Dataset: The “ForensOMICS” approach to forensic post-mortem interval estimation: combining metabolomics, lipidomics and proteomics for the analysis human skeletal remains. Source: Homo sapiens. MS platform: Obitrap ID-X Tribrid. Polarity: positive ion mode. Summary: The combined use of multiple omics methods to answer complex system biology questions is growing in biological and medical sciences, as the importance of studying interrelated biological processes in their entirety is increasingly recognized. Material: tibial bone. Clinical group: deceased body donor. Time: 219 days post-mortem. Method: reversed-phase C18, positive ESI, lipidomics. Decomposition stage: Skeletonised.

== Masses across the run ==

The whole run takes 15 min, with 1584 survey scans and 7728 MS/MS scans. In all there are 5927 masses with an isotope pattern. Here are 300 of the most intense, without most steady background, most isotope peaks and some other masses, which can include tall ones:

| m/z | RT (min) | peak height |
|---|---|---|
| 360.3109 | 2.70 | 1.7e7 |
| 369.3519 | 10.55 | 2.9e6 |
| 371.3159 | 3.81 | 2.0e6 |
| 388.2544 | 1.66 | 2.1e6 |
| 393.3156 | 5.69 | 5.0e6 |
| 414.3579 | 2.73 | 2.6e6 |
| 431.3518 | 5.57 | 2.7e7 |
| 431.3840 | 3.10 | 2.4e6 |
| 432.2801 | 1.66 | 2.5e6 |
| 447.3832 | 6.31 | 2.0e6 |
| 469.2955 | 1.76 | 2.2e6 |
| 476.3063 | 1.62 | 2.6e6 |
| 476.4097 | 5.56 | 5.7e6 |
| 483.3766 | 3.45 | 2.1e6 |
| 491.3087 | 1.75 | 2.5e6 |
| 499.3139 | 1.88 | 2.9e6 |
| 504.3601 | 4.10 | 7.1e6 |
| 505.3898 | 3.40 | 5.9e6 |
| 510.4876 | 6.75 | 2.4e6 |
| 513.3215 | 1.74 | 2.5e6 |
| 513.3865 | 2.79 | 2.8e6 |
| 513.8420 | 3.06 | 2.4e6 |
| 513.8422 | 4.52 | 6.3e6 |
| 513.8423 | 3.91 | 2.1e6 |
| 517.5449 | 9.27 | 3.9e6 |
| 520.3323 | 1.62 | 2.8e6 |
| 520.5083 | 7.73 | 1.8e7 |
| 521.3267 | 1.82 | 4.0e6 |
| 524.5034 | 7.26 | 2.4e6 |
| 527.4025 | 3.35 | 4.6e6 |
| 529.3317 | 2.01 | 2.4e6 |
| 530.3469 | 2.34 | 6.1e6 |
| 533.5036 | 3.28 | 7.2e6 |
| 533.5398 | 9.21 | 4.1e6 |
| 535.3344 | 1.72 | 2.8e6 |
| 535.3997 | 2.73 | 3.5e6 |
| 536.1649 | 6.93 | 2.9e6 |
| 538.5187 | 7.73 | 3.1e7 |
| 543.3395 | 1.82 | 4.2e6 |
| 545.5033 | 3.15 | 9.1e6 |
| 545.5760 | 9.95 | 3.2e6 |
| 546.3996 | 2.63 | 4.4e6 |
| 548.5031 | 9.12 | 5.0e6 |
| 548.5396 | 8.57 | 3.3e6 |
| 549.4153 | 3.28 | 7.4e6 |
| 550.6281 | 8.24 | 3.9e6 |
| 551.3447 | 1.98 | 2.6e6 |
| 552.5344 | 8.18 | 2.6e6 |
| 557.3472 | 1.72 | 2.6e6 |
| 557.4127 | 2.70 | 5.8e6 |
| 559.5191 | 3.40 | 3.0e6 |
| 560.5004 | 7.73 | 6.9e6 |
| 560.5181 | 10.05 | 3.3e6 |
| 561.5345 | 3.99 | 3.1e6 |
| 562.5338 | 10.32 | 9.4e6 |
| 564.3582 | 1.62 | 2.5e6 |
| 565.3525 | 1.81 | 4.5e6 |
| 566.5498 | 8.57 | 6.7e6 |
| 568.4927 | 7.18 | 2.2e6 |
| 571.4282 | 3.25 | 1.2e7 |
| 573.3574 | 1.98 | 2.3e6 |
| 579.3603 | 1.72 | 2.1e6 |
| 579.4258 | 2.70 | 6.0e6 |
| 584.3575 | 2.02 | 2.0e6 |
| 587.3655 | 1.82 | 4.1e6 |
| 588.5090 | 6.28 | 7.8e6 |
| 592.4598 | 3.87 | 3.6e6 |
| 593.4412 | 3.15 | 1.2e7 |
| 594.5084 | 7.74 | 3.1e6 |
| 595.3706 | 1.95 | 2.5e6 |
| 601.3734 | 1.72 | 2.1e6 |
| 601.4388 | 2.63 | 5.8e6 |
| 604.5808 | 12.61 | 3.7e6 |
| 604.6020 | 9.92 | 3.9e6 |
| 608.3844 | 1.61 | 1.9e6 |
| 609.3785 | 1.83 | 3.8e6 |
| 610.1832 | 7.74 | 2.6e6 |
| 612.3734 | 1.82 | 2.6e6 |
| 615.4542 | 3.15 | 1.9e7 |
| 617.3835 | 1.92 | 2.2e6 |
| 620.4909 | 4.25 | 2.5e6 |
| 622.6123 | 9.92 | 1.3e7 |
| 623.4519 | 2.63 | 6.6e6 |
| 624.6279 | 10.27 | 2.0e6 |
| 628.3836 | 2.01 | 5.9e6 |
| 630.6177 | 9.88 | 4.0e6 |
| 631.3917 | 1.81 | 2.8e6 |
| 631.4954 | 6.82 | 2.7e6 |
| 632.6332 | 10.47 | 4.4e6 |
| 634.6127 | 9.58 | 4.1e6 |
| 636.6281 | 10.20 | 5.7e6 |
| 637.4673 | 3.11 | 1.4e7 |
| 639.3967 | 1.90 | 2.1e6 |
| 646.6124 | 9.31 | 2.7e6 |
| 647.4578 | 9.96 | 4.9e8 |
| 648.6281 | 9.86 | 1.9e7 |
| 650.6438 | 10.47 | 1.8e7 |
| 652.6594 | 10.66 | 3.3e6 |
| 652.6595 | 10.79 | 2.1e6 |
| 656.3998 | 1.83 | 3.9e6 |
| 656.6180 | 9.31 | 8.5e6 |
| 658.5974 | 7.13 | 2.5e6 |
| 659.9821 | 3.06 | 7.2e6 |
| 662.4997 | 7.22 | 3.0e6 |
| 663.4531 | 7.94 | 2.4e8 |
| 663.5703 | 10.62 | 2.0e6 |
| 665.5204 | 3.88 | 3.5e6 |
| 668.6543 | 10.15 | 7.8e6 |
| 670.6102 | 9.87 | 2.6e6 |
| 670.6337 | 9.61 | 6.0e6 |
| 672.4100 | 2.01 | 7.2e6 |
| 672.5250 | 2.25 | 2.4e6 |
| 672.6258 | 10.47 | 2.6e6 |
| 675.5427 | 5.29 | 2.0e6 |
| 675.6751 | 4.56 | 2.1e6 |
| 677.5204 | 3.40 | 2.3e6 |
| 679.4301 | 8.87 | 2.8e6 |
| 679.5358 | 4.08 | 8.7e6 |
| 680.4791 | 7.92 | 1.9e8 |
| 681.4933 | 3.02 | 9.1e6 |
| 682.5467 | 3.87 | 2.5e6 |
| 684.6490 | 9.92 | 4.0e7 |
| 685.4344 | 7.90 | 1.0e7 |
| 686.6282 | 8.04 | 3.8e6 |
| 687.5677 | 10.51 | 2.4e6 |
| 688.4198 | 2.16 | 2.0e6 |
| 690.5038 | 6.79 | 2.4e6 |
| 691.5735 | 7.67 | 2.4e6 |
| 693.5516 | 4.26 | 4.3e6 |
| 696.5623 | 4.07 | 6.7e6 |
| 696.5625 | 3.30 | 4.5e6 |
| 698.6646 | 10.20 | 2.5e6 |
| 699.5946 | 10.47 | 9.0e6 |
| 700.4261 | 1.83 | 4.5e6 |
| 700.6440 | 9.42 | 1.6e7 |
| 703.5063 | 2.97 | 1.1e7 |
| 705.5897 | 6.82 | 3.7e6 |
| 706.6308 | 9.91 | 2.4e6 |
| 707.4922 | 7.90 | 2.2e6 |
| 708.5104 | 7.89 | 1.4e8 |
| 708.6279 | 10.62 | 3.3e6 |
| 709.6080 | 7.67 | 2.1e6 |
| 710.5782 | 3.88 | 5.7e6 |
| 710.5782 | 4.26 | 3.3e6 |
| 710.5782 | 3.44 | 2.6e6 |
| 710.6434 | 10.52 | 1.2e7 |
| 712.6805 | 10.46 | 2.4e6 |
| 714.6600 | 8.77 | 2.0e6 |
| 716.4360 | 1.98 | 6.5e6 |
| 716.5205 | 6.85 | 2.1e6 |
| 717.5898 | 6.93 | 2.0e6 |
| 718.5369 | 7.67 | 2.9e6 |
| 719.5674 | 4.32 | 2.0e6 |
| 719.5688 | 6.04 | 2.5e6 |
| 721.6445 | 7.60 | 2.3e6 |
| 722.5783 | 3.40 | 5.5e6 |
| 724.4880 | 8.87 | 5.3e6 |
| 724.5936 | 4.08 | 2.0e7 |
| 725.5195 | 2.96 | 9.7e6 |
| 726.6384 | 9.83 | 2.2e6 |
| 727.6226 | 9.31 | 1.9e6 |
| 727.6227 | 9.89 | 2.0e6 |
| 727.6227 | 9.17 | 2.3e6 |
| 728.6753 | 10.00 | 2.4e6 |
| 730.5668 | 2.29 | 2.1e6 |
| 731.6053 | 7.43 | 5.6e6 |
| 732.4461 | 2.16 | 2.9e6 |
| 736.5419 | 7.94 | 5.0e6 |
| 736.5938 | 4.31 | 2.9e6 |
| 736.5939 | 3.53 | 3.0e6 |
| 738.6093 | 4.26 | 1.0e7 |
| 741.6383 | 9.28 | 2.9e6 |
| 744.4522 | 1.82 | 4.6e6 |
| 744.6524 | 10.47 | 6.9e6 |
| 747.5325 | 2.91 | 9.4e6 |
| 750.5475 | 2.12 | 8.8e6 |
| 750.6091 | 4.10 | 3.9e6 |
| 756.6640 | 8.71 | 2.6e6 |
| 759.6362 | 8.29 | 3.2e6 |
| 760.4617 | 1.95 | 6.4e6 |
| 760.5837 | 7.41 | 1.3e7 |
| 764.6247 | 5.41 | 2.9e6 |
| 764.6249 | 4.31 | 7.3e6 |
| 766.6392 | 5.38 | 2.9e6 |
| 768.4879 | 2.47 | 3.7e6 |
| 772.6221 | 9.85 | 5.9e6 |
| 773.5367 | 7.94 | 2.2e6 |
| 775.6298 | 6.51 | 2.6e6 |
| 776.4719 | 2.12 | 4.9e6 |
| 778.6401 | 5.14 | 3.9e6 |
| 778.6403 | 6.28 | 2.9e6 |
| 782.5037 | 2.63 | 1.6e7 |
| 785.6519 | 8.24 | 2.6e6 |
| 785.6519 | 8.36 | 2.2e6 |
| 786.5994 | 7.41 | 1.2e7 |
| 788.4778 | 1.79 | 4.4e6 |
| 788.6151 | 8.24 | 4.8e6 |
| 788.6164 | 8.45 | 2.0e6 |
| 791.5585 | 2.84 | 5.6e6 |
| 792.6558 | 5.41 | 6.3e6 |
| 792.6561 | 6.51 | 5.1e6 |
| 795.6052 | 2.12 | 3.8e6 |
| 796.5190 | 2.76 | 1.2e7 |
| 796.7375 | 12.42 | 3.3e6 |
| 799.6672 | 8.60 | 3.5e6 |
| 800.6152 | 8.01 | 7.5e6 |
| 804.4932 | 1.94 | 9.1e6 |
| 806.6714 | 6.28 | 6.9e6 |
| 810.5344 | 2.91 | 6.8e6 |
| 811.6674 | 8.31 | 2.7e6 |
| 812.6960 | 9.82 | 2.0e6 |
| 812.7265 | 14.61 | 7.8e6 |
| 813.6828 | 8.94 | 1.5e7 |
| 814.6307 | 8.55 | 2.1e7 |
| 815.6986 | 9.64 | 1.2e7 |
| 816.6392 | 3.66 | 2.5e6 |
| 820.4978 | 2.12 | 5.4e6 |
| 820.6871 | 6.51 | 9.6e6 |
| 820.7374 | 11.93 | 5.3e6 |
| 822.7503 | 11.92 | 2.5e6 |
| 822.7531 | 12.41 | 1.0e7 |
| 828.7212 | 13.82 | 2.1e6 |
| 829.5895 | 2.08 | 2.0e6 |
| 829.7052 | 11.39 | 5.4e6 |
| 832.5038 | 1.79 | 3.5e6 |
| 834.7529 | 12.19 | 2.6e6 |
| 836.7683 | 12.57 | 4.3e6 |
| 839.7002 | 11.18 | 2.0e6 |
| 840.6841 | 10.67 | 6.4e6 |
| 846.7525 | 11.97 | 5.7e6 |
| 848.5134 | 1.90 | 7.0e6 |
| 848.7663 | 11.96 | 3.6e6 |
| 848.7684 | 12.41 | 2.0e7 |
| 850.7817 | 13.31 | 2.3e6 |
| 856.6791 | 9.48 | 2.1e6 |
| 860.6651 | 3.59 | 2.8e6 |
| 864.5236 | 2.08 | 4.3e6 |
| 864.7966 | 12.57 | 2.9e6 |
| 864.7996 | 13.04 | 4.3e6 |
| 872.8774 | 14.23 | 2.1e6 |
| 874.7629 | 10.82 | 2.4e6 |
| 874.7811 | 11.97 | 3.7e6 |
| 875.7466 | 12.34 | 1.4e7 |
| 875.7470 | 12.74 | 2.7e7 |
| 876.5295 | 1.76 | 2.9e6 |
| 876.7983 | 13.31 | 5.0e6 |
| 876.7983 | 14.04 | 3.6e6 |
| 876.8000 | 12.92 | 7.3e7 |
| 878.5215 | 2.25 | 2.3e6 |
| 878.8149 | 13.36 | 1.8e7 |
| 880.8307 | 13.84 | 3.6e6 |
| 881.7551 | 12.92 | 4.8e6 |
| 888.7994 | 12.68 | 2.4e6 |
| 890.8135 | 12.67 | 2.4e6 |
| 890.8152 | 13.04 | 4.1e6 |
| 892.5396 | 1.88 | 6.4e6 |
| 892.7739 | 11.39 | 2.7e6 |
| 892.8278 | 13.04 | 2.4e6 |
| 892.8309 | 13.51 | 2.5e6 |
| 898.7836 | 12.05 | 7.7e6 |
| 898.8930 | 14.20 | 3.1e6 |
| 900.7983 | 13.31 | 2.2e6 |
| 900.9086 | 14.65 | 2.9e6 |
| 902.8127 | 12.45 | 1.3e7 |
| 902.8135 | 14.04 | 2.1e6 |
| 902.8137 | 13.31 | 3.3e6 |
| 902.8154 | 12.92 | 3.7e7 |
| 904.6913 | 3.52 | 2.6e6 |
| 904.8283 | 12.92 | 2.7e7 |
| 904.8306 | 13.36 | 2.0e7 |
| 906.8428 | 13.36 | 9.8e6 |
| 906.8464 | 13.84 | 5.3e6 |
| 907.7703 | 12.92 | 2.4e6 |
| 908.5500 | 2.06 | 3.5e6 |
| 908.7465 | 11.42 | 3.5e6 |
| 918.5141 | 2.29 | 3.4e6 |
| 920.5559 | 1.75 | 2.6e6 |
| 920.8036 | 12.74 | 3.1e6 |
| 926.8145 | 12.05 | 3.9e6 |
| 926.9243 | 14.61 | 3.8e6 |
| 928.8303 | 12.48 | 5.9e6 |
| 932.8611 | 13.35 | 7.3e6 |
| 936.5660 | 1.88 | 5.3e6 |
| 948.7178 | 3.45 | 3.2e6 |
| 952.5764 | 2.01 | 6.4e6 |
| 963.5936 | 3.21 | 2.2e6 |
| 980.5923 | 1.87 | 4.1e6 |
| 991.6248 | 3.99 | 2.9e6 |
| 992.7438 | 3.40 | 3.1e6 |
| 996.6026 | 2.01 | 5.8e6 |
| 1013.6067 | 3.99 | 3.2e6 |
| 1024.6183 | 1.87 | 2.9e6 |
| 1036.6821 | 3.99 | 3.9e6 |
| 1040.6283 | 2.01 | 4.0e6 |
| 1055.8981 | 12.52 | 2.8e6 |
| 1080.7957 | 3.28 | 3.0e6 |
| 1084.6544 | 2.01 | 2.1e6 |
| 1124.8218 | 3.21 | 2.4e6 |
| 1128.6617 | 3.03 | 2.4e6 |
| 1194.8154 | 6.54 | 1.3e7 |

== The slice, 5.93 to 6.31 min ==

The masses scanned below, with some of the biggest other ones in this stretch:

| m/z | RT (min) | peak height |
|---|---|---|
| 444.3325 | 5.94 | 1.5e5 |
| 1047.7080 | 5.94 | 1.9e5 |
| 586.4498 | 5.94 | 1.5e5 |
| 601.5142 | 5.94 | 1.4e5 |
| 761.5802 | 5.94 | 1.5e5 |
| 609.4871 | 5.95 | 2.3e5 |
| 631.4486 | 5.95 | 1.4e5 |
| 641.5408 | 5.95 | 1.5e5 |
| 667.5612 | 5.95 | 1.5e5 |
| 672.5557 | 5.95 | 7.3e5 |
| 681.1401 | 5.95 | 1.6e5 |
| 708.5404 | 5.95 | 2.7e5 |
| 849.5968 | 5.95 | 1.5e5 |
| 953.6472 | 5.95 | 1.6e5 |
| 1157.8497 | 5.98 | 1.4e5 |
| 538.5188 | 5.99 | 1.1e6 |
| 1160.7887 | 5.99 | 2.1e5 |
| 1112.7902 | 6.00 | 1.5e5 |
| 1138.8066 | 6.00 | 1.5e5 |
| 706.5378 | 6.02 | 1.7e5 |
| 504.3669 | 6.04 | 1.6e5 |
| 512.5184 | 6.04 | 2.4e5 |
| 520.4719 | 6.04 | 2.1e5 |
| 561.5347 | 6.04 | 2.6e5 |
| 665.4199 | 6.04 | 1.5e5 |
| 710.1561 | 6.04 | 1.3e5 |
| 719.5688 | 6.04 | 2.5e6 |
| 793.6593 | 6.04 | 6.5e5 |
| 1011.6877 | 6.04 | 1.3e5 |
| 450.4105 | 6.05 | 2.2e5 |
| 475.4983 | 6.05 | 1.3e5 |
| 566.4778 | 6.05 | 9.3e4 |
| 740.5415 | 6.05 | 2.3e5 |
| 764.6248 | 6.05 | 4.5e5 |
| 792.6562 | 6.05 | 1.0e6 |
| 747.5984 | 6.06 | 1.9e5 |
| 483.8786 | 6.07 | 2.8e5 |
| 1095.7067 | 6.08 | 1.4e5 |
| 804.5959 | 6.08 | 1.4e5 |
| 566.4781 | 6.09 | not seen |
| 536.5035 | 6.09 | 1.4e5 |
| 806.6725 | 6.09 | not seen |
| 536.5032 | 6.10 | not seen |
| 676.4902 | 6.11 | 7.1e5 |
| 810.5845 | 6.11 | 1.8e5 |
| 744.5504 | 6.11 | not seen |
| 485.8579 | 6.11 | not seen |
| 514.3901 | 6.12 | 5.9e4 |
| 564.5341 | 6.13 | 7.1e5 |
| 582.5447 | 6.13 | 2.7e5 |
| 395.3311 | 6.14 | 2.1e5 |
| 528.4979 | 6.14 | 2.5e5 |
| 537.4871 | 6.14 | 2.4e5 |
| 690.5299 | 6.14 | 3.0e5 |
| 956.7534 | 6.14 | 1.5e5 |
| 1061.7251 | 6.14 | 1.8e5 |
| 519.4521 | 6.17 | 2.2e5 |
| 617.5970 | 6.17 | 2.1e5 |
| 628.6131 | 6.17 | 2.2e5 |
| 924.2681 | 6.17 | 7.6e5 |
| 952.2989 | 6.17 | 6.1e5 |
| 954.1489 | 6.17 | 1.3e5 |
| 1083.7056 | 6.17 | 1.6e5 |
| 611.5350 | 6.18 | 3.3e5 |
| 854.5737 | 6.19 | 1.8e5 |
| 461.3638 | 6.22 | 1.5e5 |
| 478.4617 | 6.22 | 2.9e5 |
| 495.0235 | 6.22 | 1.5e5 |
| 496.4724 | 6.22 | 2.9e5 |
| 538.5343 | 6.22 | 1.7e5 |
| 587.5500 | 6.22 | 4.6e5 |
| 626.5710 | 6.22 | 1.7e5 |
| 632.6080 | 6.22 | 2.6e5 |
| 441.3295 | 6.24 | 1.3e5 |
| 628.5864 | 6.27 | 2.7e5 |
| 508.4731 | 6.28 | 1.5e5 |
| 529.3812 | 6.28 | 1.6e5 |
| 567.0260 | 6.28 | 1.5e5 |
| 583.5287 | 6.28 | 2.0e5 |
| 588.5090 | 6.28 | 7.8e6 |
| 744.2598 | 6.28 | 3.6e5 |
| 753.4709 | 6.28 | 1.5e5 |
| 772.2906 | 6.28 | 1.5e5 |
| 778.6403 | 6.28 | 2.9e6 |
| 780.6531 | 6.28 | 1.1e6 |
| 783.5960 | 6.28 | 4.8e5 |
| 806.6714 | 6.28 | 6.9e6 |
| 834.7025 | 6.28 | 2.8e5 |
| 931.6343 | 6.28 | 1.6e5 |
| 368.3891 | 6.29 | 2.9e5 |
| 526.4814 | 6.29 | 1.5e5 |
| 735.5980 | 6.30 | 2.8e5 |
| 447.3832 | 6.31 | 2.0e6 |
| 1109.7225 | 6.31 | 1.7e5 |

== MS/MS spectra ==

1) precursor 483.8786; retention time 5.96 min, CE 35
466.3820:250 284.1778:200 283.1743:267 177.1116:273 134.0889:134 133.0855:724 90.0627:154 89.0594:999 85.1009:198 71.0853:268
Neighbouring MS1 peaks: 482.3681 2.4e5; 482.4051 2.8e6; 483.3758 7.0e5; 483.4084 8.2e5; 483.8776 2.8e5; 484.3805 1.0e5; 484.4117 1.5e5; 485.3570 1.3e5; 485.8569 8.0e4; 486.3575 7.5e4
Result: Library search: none. Formula: undetermined. Fragments with one fitting formula: 89.0594 C4H9O2+, 85.1009 C6H13+, 71.0853 C5H11+. Often a marker: 89.0594 (polyethylene glycol unit); isomers are possible. The spectrum may be mixed.

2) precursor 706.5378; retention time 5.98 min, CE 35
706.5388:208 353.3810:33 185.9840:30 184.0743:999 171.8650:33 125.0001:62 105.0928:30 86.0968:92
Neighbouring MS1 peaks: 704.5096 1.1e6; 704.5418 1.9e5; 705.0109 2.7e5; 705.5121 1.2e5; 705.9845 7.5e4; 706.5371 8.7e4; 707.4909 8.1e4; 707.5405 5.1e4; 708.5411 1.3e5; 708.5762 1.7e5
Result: Likely formula C38H76NO8P ([M+H]+, ion C38H77NO8P+).
Peak formulas, by exact mass: 86.0968 C5H12N+ | 125.0001 C2H6O4P+ | 706.5388 precursor

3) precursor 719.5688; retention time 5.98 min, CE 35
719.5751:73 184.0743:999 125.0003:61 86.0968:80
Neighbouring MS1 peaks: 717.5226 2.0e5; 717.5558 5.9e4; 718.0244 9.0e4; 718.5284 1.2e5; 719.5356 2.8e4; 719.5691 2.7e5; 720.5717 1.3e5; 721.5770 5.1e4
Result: Likely formula C39H79N2O7P ([M+H]+, ion C39H80N2O7P+).
Peak formulas, by exact mass: 86.0968 C5H12N+ | 125.0003 C2H6O4P+ | 719.5751 precursor

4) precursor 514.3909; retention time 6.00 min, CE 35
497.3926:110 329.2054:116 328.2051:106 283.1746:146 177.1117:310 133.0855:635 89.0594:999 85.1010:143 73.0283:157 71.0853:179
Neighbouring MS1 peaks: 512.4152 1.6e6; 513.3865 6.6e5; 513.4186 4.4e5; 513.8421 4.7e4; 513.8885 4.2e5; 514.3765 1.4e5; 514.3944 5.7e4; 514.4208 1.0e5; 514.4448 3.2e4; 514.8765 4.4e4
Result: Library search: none. Formula: undetermined. Fragments with one fitting formula: 89.0594 C4H9O2+, 85.1010 C6H13+, 73.0283 C3H5O2+, 71.0853 C5H11+. Often a marker: 89.0594 (polyethylene glycol unit); isomers are possible. The spectrum may be mixed.

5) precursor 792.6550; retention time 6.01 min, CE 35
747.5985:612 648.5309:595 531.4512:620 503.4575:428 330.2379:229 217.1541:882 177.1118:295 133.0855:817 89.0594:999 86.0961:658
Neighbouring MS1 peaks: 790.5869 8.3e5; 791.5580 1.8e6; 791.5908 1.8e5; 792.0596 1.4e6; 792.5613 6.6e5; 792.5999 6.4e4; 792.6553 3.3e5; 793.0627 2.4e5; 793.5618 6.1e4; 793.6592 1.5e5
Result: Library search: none. Formula: undetermined. Precursor loses C2H7N to 747.5985. Fragments with one fitting formula: 89.0594 C4H9O2+, 86.0961 C5H12N+. Often a marker: 89.0594 (polyethylene glycol unit), 86.0961 (leucine or isoleucine immonium); isomers are possible. The spectrum may be mixed.

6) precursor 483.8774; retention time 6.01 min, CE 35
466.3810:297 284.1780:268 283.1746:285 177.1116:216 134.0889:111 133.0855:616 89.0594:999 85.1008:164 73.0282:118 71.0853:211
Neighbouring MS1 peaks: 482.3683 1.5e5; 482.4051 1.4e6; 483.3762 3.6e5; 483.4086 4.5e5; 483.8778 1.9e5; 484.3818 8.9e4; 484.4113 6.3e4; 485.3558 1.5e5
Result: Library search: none. Formula: undetermined. Fragments with one fitting formula: 89.0594 C4H9O2+, 85.1008 C6H13+, 73.0282 C3H5O2+, 71.0853 C5H11+. Often a marker: 89.0594 (polyethylene glycol unit); isomers are possible. The spectrum may be mixed.

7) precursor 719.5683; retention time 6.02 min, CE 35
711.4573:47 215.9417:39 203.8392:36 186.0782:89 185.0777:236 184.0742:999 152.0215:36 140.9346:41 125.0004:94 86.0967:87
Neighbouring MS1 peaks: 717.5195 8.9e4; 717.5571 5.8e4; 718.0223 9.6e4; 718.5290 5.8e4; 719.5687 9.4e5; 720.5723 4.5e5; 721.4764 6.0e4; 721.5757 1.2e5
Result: Likely formula C39H79N2O7P ([M+H]+, ion C39H80N2O7P+). A better scan would help confirm this.
Peak formulas, by exact mass: 86.0967 C5H12N+ | 125.0004 C2H6O4P+

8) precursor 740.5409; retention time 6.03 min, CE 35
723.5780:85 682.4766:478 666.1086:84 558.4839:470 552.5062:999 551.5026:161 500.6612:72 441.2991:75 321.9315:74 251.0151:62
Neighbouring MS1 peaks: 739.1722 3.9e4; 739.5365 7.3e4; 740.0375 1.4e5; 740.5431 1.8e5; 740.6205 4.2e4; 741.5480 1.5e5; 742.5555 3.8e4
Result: Ion formula C38H79NO10P+; adduct and structure open. Class: Glycerophospholipids. A better scan would help confirm this. The spectrum may be mixed.
Peak formulas, by exact mass: 251.0151 C4H12O10P+ | 551.5026 C35H67O4+

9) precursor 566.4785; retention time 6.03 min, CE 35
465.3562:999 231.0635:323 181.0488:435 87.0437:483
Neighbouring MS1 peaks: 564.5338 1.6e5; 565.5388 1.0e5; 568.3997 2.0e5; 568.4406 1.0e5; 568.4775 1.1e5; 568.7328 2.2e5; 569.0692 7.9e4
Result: Likely formula C34H60O5 ([M+NH4]+, ion C34H64NO5+). A better scan would help confirm this.
Peak formulas, by exact mass: 87.0437 C4H7O2+ | 181.0488 C9H9O4+ | 465.3562 C28H49O5+

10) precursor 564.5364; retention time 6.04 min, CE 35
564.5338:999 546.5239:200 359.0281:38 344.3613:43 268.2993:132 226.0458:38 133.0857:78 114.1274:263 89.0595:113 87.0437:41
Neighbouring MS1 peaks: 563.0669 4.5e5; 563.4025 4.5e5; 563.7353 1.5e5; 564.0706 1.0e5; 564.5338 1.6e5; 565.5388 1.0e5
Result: Ion formula C36H70NO3+; adduct and structure open. A better scan would help confirm this.
Peak formulas, by exact mass: 87.0437 C4H7O2+ | 114.1274 C7H16N+ | 268.2993 C18H38N+ | 546.5239 C36H68NO2+ | 564.5338 precursor

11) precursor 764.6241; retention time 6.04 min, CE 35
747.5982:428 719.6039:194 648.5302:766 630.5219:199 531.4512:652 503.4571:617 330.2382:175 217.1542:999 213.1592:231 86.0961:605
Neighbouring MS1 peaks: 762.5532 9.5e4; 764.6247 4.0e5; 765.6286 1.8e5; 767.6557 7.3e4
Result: Best ion formula, uncertain: C43H82N5O6+.
Peak formulas, by exact mass: 86.0961 C5H12N+ | 213.1592 C11H21N2O2+ | 217.1542 C10H21N2O3+ | 330.2382 C16H32N3O4+ | 503.4571 C32H59N2O2+ | 531.4512 C33H59N2O3+ | 648.5302 C38H70N3O5+ | 719.6039 C42H79N4O5+ | 747.5982 C43H79N4O6+

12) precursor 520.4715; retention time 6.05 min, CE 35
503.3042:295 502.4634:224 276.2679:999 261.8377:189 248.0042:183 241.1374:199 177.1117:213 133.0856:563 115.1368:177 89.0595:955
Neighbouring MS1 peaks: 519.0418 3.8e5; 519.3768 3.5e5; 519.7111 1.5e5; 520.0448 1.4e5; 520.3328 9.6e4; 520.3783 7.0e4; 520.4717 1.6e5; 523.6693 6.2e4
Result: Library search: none. Formula: undetermined. Fragments with one fitting formula: 89.0595 C4H9O2+. Often a marker: 89.0595 (polyethylene glycol unit); isomers are possible. The spectrum may be mixed.

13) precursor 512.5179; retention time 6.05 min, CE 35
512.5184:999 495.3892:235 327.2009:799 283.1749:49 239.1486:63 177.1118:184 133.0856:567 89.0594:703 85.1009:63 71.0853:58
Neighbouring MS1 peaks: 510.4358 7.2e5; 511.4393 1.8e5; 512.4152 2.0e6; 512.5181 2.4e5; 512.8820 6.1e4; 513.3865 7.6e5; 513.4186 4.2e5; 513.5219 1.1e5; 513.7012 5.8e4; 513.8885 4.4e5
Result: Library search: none. Formula: undetermined. Fragments with one fitting formula: 89.0594 C4H9O2+, 85.1009 C6H13+, 71.0853 C5H11+. Often a marker: 89.0594 (polyethylene glycol unit); isomers are possible. The spectrum may be mixed.

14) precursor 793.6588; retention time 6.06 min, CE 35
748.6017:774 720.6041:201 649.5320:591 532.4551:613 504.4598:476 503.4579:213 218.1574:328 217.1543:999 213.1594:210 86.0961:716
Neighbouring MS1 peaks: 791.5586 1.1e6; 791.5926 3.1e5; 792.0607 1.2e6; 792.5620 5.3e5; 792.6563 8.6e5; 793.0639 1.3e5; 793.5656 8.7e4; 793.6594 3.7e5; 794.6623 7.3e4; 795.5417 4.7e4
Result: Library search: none. Formula: undetermined. Precursor loses C2H7N to 748.6017. Fragments with one fitting formula: 86.0961 C5H12N+. Often a marker: 86.0961 (leucine or isoleucine immonium); isomers are possible.

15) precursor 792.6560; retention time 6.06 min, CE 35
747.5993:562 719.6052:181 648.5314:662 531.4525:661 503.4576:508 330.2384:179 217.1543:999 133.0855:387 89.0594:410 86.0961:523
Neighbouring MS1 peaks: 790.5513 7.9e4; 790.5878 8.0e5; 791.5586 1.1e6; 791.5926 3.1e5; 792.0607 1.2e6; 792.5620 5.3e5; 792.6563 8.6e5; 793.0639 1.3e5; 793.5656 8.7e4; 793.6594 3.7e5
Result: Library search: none. Formula: undetermined. Precursor loses C2H7N to 747.5993. Fragments with one fitting formula: 89.0594 C4H9O2+, 86.0961 C5H12N+. Often a marker: 89.0594 (polyethylene glycol unit), 86.0961 (leucine or isoleucine immonium); isomers are possible. The spectrum may be mixed.

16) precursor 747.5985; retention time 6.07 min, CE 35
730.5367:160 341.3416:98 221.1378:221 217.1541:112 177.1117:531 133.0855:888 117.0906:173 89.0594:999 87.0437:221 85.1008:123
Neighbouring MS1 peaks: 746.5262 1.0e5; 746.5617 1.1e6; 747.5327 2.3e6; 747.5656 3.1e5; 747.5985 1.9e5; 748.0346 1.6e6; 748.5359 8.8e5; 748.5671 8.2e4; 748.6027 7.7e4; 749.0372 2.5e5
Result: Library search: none. Formula: undetermined. Fragments with one fitting formula: 117.0906 C6H13O2+, 89.0594 C4H9O2+, 87.0437 C4H7O2+, 85.1008 C6H13+. Often a marker: 89.0594 (polyethylene glycol unit); isomers are possible. The spectrum may be mixed.

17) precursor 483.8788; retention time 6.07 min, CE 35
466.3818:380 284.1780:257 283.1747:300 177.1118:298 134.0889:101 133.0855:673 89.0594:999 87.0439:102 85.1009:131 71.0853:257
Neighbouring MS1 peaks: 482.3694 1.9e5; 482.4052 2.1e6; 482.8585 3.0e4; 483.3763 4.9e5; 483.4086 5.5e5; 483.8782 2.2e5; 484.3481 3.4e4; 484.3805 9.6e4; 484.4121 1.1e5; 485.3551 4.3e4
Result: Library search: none. Formula: undetermined. Fragments with one fitting formula: 89.0594 C4H9O2+, 87.0439 C4H7O2+, 85.1009 C6H13+, 71.0853 C5H11+. Often a marker: 89.0594 (polyethylene glycol unit); isomers are possible. The spectrum may be mixed.

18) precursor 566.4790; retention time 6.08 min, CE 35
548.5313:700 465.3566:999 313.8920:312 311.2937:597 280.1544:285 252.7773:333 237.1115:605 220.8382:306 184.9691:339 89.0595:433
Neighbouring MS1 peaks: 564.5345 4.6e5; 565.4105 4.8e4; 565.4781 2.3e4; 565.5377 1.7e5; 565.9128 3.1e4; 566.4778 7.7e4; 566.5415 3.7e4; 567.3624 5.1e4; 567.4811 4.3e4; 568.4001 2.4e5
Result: Best ion formula, uncertain: C34H64NO5+. A better scan would help confirm this.
Peak formulas, by exact mass: 237.1115 C13H17O4+ | 280.1544 C15H22NO4+ | 311.2937 C20H39O2+ | 465.3566 C28H49O5+

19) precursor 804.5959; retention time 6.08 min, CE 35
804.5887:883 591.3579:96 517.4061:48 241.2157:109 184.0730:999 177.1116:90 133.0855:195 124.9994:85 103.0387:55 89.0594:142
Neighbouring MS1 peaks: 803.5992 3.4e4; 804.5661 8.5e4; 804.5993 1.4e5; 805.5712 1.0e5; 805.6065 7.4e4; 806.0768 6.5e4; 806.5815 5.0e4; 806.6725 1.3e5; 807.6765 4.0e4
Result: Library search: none. Formula: undetermined. Fragments with one fitting formula: 103.0387 C4H7O3+, 89.0594 C4H9O2+.

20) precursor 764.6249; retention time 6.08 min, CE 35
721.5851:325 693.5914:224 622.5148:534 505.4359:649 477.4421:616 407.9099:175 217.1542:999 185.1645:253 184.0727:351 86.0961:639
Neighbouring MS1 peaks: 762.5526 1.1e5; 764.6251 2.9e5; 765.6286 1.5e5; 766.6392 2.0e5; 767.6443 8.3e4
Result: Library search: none. Formula: undetermined. Fragments with one fitting formula: 86.0961 C5H12N+.

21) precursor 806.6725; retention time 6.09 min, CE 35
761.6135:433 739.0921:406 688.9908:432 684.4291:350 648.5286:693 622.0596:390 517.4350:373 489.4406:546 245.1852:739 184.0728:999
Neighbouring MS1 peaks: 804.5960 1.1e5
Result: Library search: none. Formula: undetermined. Precursor loses C2H7N to 761.6135.

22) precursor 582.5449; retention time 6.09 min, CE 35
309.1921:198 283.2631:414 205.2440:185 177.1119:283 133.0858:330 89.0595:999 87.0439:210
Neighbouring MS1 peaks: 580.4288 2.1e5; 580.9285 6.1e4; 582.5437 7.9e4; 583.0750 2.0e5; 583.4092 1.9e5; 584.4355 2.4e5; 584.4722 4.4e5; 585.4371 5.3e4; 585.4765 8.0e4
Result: Best ion formula, uncertain: C36H72NO4+. The spectrum may be mixed.
Peak formulas, by exact mass: 87.0439 C4H7O2+ | 283.2631 C18H35O2+

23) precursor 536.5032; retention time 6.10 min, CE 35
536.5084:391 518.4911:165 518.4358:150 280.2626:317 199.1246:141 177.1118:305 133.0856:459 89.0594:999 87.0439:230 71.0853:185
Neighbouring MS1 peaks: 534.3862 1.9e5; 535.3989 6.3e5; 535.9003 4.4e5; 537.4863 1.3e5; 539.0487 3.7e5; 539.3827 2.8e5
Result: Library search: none. Formula: undetermined. Precursor loses H2O to 518.4911. Fragments with one fitting formula: 89.0594 C4H9O2+, 87.0439 C4H7O2+, 71.0853 C5H11+. Often a marker: 89.0594 (polyethylene glycol unit); isomers are possible.

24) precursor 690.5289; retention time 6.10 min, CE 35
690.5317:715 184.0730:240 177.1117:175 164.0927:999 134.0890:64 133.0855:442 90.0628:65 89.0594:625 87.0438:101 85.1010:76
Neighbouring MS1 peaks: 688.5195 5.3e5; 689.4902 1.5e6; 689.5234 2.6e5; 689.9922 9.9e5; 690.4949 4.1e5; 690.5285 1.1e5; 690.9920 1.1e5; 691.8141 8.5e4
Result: Best ion formula, uncertain: C41H72NO7+. Another ion of the same compound would help confirm this. The spectrum may be mixed.
Peak formulas, by exact mass: 85.1010 C6H13+ | 87.0438 C4H7O2+ | 690.5317 precursor

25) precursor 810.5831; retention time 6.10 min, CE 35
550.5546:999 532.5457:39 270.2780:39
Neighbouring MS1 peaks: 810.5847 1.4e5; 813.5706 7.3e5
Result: Likely the lipid PI-Cer 36:0;O2 (C42H84NO11P, [M+H]+).
Peak formulas, by exact mass: 550.5546 C36H72NO2+

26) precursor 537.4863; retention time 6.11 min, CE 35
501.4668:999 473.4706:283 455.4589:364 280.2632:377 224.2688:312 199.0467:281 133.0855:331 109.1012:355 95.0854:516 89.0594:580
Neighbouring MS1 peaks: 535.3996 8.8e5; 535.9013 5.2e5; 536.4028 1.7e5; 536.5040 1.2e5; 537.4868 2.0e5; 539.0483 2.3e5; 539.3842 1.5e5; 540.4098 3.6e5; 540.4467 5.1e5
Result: Best ion formula, uncertain: C34H65O4+.
Peak formulas, by exact mass: 95.0854 C7H11+ | 109.1012 C8H13+ | 455.4589 C33H59+ | 473.4706 C33H61O+ | 501.4668 C34H61O2+

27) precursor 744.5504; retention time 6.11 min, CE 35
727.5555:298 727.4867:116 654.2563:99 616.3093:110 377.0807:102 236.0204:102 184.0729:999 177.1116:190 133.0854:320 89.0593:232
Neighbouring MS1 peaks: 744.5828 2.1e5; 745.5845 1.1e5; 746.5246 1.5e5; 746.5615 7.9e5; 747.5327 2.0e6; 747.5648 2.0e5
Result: Best ion formula, uncertain: C41H79NO8P+. A better scan would help confirm this.
Peak formulas, by exact mass: 184.0729 C5H15NO4P+

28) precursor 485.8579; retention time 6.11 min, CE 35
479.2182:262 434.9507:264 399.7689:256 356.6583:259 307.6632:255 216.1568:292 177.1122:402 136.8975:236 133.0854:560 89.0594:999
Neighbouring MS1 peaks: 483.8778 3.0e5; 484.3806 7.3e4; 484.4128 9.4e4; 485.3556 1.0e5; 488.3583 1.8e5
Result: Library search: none. Formula: undetermined. Fragments with one fitting formula: 89.0594 C4H9O2+. Often a marker: 89.0594 (polyethylene glycol unit); isomers are possible.

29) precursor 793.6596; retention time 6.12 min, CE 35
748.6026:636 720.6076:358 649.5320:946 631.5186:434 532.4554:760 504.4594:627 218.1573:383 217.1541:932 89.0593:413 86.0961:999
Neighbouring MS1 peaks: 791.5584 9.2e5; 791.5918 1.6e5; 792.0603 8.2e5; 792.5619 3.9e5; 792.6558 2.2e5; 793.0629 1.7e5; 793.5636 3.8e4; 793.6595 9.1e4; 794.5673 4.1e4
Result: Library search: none. Formula: undetermined. Precursor loses C2H7N to 748.6026. Fragments with one fitting formula: 89.0593 C4H9O2+, 86.0961 C5H12N+. Often a marker: 89.0593 (polyethylene glycol unit), 86.0961 (leucine or isoleucine immonium); isomers are possible. The spectrum may be mixed.

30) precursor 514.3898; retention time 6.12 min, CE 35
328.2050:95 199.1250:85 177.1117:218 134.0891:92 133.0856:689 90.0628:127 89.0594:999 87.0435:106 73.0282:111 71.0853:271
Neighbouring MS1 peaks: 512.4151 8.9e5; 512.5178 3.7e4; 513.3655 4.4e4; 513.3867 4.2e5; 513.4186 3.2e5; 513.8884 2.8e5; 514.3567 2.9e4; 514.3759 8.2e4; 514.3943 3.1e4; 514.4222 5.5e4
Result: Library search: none. Formula: undetermined. Fragments with one fitting formula: 89.0594 C4H9O2+, 87.0435 C4H7O2+, 73.0282 C3H5O2+, 71.0853 C5H11+. Often a marker: 89.0594 (polyethylene glycol unit); isomers are possible. The spectrum may be mixed.

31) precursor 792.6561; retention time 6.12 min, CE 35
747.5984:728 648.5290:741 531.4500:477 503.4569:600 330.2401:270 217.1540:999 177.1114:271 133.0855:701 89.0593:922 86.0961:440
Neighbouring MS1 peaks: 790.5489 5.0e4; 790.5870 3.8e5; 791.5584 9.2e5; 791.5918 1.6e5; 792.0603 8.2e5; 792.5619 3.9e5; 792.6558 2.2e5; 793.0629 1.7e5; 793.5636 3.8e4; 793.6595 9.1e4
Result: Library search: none. Formula: undetermined. Precursor loses C2H7N to 747.5984. Fragments with one fitting formula: 89.0593 C4H9O2+, 86.0961 C5H12N+. Often a marker: 89.0593 (polyethylene glycol unit); isomers are possible. The spectrum may be mixed.

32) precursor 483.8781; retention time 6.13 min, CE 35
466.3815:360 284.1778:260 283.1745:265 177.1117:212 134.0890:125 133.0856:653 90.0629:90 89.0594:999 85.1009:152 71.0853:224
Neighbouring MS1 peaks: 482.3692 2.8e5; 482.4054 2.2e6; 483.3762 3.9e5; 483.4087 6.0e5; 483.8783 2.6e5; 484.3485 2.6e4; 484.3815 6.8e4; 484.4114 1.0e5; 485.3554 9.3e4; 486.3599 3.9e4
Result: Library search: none. Formula: undetermined. Fragments with one fitting formula: 89.0594 C4H9O2+, 85.1009 C6H13+, 71.0853 C5H11+. Often a marker: 89.0594 (polyethylene glycol unit); isomers are possible. The spectrum may be mixed.

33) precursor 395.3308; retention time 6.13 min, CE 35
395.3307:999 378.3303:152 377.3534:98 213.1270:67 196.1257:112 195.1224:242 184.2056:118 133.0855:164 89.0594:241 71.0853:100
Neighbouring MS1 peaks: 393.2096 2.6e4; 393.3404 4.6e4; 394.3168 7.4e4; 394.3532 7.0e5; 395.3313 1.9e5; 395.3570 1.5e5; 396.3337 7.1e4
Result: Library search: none. Formula: undetermined. Fragments with one fitting formula: 89.0594 C4H9O2+, 71.0853 C5H11+. Often a marker: 89.0594 (polyethylene glycol unit); isomers are possible.

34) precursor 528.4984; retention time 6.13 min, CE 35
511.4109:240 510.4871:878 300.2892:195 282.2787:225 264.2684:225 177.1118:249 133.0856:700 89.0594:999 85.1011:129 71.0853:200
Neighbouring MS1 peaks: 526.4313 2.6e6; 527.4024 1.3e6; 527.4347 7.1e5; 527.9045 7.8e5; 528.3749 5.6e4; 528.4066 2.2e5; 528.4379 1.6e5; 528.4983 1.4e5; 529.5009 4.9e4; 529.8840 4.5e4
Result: Likely formula C32H65NO4 ([M+H]+, ion C32H66NO4+). Class: Sphingolipids. The spectrum may be mixed.
Peak formulas, by exact mass: 71.0853 C5H11+ | 85.1011 C6H13+ | 264.2684 C18H34N+ | 282.2787 C18H36NO+ | 300.2892 C18H38NO2+ | 510.4871 C32H64NO3+

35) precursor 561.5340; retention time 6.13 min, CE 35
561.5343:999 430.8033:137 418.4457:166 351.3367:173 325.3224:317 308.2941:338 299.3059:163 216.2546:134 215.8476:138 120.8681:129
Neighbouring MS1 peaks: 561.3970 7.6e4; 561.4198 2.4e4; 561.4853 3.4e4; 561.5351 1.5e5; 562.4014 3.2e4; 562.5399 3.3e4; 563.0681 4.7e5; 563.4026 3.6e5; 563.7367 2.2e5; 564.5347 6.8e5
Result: Best ion formula, uncertain: C36H69N2O2+. A better scan would help confirm this.

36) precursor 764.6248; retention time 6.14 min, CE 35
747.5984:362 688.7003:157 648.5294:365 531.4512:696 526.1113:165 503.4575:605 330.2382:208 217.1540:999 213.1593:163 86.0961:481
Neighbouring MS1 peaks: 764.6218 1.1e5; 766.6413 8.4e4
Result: Best ion formula, uncertain: C43H82N5O6+.
Peak formulas, by exact mass: 86.0961 C5H12N+ | 213.1593 C11H21N2O2+ | 217.1540 C10H21N2O3+ | 330.2382 C16H32N3O4+ | 503.4575 C32H59N2O2+ | 531.4512 C33H59N2O3+ | 648.5294 C38H70N3O5+ | 747.5984 C43H79N4O6+

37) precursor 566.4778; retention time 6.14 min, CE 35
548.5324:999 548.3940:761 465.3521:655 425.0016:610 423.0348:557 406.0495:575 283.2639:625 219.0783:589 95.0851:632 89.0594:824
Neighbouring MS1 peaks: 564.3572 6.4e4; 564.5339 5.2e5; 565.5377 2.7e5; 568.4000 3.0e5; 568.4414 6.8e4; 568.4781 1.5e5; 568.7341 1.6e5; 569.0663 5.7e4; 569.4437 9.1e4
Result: Best ion formula, uncertain: C34H64NO5+. A better scan would help confirm this.

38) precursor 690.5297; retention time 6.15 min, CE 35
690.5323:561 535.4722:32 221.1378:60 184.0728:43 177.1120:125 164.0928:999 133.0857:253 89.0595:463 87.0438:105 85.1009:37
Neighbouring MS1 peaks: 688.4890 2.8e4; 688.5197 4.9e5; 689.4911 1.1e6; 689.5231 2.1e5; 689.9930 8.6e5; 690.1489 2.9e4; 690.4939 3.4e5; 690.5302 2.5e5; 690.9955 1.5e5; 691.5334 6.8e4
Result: Best ion formula, uncertain: C41H72NO7+. Another ion of the same compound would help confirm this. The spectrum may be mixed.

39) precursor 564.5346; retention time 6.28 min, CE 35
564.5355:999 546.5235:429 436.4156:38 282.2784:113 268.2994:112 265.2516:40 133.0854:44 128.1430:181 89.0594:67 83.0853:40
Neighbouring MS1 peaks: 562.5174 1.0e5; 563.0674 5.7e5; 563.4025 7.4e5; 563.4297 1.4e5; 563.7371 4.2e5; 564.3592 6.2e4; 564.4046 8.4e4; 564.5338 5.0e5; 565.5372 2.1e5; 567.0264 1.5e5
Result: Ion formula C36H70NO3+; adduct and structure open.
Peak formulas, by exact mass: 83.0853 C6H11+ | 128.1430 C8H18N+ | 265.2516 C18H33O+ | 268.2994 C18H38N+ | 282.2784 C18H36NO+ | 546.5235 C36H68NO2+ | 564.5355 precursor

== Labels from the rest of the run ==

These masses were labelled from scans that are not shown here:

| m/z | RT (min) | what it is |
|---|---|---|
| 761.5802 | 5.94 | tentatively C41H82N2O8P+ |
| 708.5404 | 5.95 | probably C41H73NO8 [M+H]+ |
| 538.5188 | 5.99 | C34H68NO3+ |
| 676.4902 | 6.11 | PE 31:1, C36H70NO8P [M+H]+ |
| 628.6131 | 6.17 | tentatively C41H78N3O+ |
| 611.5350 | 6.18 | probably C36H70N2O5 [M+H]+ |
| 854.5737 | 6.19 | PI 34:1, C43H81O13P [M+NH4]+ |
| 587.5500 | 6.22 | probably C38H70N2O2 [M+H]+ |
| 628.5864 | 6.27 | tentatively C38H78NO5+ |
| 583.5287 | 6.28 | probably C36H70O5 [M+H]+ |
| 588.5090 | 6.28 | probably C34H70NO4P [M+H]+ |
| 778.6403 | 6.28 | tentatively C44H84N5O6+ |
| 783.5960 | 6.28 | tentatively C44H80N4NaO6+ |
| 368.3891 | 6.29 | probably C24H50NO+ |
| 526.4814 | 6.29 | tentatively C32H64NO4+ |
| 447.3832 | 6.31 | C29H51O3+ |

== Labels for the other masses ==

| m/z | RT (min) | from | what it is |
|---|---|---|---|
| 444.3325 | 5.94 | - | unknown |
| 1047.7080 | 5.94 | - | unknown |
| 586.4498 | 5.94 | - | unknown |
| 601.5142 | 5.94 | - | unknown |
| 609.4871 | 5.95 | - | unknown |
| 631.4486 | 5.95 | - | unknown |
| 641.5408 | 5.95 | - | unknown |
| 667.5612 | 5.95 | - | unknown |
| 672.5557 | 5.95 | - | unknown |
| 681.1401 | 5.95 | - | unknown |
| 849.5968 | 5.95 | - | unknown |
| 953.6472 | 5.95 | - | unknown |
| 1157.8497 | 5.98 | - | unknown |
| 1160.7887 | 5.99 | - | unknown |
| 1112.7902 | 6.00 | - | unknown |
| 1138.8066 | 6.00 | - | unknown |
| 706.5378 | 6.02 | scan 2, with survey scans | probably an isotope peak of 704.5417, and not the ion that its scan alone suggests |
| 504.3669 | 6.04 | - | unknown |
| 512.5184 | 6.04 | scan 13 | unknown |
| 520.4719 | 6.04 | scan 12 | unknown |
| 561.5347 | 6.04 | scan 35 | tentatively C36H69N2O2+ |
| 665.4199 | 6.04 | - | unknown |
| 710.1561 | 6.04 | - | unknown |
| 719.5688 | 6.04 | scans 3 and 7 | probably C39H79N2O7P [M+H]+ |
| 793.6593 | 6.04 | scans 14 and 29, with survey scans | probably an isotope peak of 792.6562 |
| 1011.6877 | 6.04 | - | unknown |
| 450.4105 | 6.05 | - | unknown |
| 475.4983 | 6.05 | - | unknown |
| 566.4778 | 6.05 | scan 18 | tentatively C34H64NO5+ |
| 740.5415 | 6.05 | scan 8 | probably C38H79NO10P+ (the spectrum may be mixed) |
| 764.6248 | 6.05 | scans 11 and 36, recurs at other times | tentatively C43H82N5O6+ (perhaps background, or a peak's tail) |
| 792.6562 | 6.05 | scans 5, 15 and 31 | unknown |
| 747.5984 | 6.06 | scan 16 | unknown |
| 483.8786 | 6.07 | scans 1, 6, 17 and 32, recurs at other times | unknown (perhaps background, or a peak's tail) |
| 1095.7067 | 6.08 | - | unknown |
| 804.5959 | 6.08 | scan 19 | unknown |
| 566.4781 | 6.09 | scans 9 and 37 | probably C34H60O5 [M+NH4]+ (not in the survey scan, so doubtful) |
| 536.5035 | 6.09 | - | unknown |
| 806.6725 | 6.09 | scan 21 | unknown |
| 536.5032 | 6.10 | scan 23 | unknown |
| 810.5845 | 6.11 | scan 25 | likely PI-Cer 36:0;O2, C42H84NO11P [M+H]+ |
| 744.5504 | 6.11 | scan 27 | tentatively C41H79NO8P+ (not in the survey scan, so doubtful) |
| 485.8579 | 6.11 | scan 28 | unknown |
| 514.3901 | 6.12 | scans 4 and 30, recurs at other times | unknown (perhaps background, or a peak's tail) |
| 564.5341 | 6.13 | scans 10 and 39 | probably C36H70NO3+ |
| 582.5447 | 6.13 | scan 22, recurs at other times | tentatively C36H72NO4+ (the spectrum may be mixed) (perhaps background, or a peak's tail) |
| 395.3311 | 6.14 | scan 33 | unknown |
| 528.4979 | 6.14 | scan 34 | probably C32H65NO4 [M+H]+ (the spectrum may be mixed) |
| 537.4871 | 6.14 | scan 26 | tentatively C34H65O4+ |
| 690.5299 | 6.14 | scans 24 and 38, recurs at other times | tentatively C41H72NO7+ (the spectrum may be mixed) (perhaps background, or a peak's tail) |
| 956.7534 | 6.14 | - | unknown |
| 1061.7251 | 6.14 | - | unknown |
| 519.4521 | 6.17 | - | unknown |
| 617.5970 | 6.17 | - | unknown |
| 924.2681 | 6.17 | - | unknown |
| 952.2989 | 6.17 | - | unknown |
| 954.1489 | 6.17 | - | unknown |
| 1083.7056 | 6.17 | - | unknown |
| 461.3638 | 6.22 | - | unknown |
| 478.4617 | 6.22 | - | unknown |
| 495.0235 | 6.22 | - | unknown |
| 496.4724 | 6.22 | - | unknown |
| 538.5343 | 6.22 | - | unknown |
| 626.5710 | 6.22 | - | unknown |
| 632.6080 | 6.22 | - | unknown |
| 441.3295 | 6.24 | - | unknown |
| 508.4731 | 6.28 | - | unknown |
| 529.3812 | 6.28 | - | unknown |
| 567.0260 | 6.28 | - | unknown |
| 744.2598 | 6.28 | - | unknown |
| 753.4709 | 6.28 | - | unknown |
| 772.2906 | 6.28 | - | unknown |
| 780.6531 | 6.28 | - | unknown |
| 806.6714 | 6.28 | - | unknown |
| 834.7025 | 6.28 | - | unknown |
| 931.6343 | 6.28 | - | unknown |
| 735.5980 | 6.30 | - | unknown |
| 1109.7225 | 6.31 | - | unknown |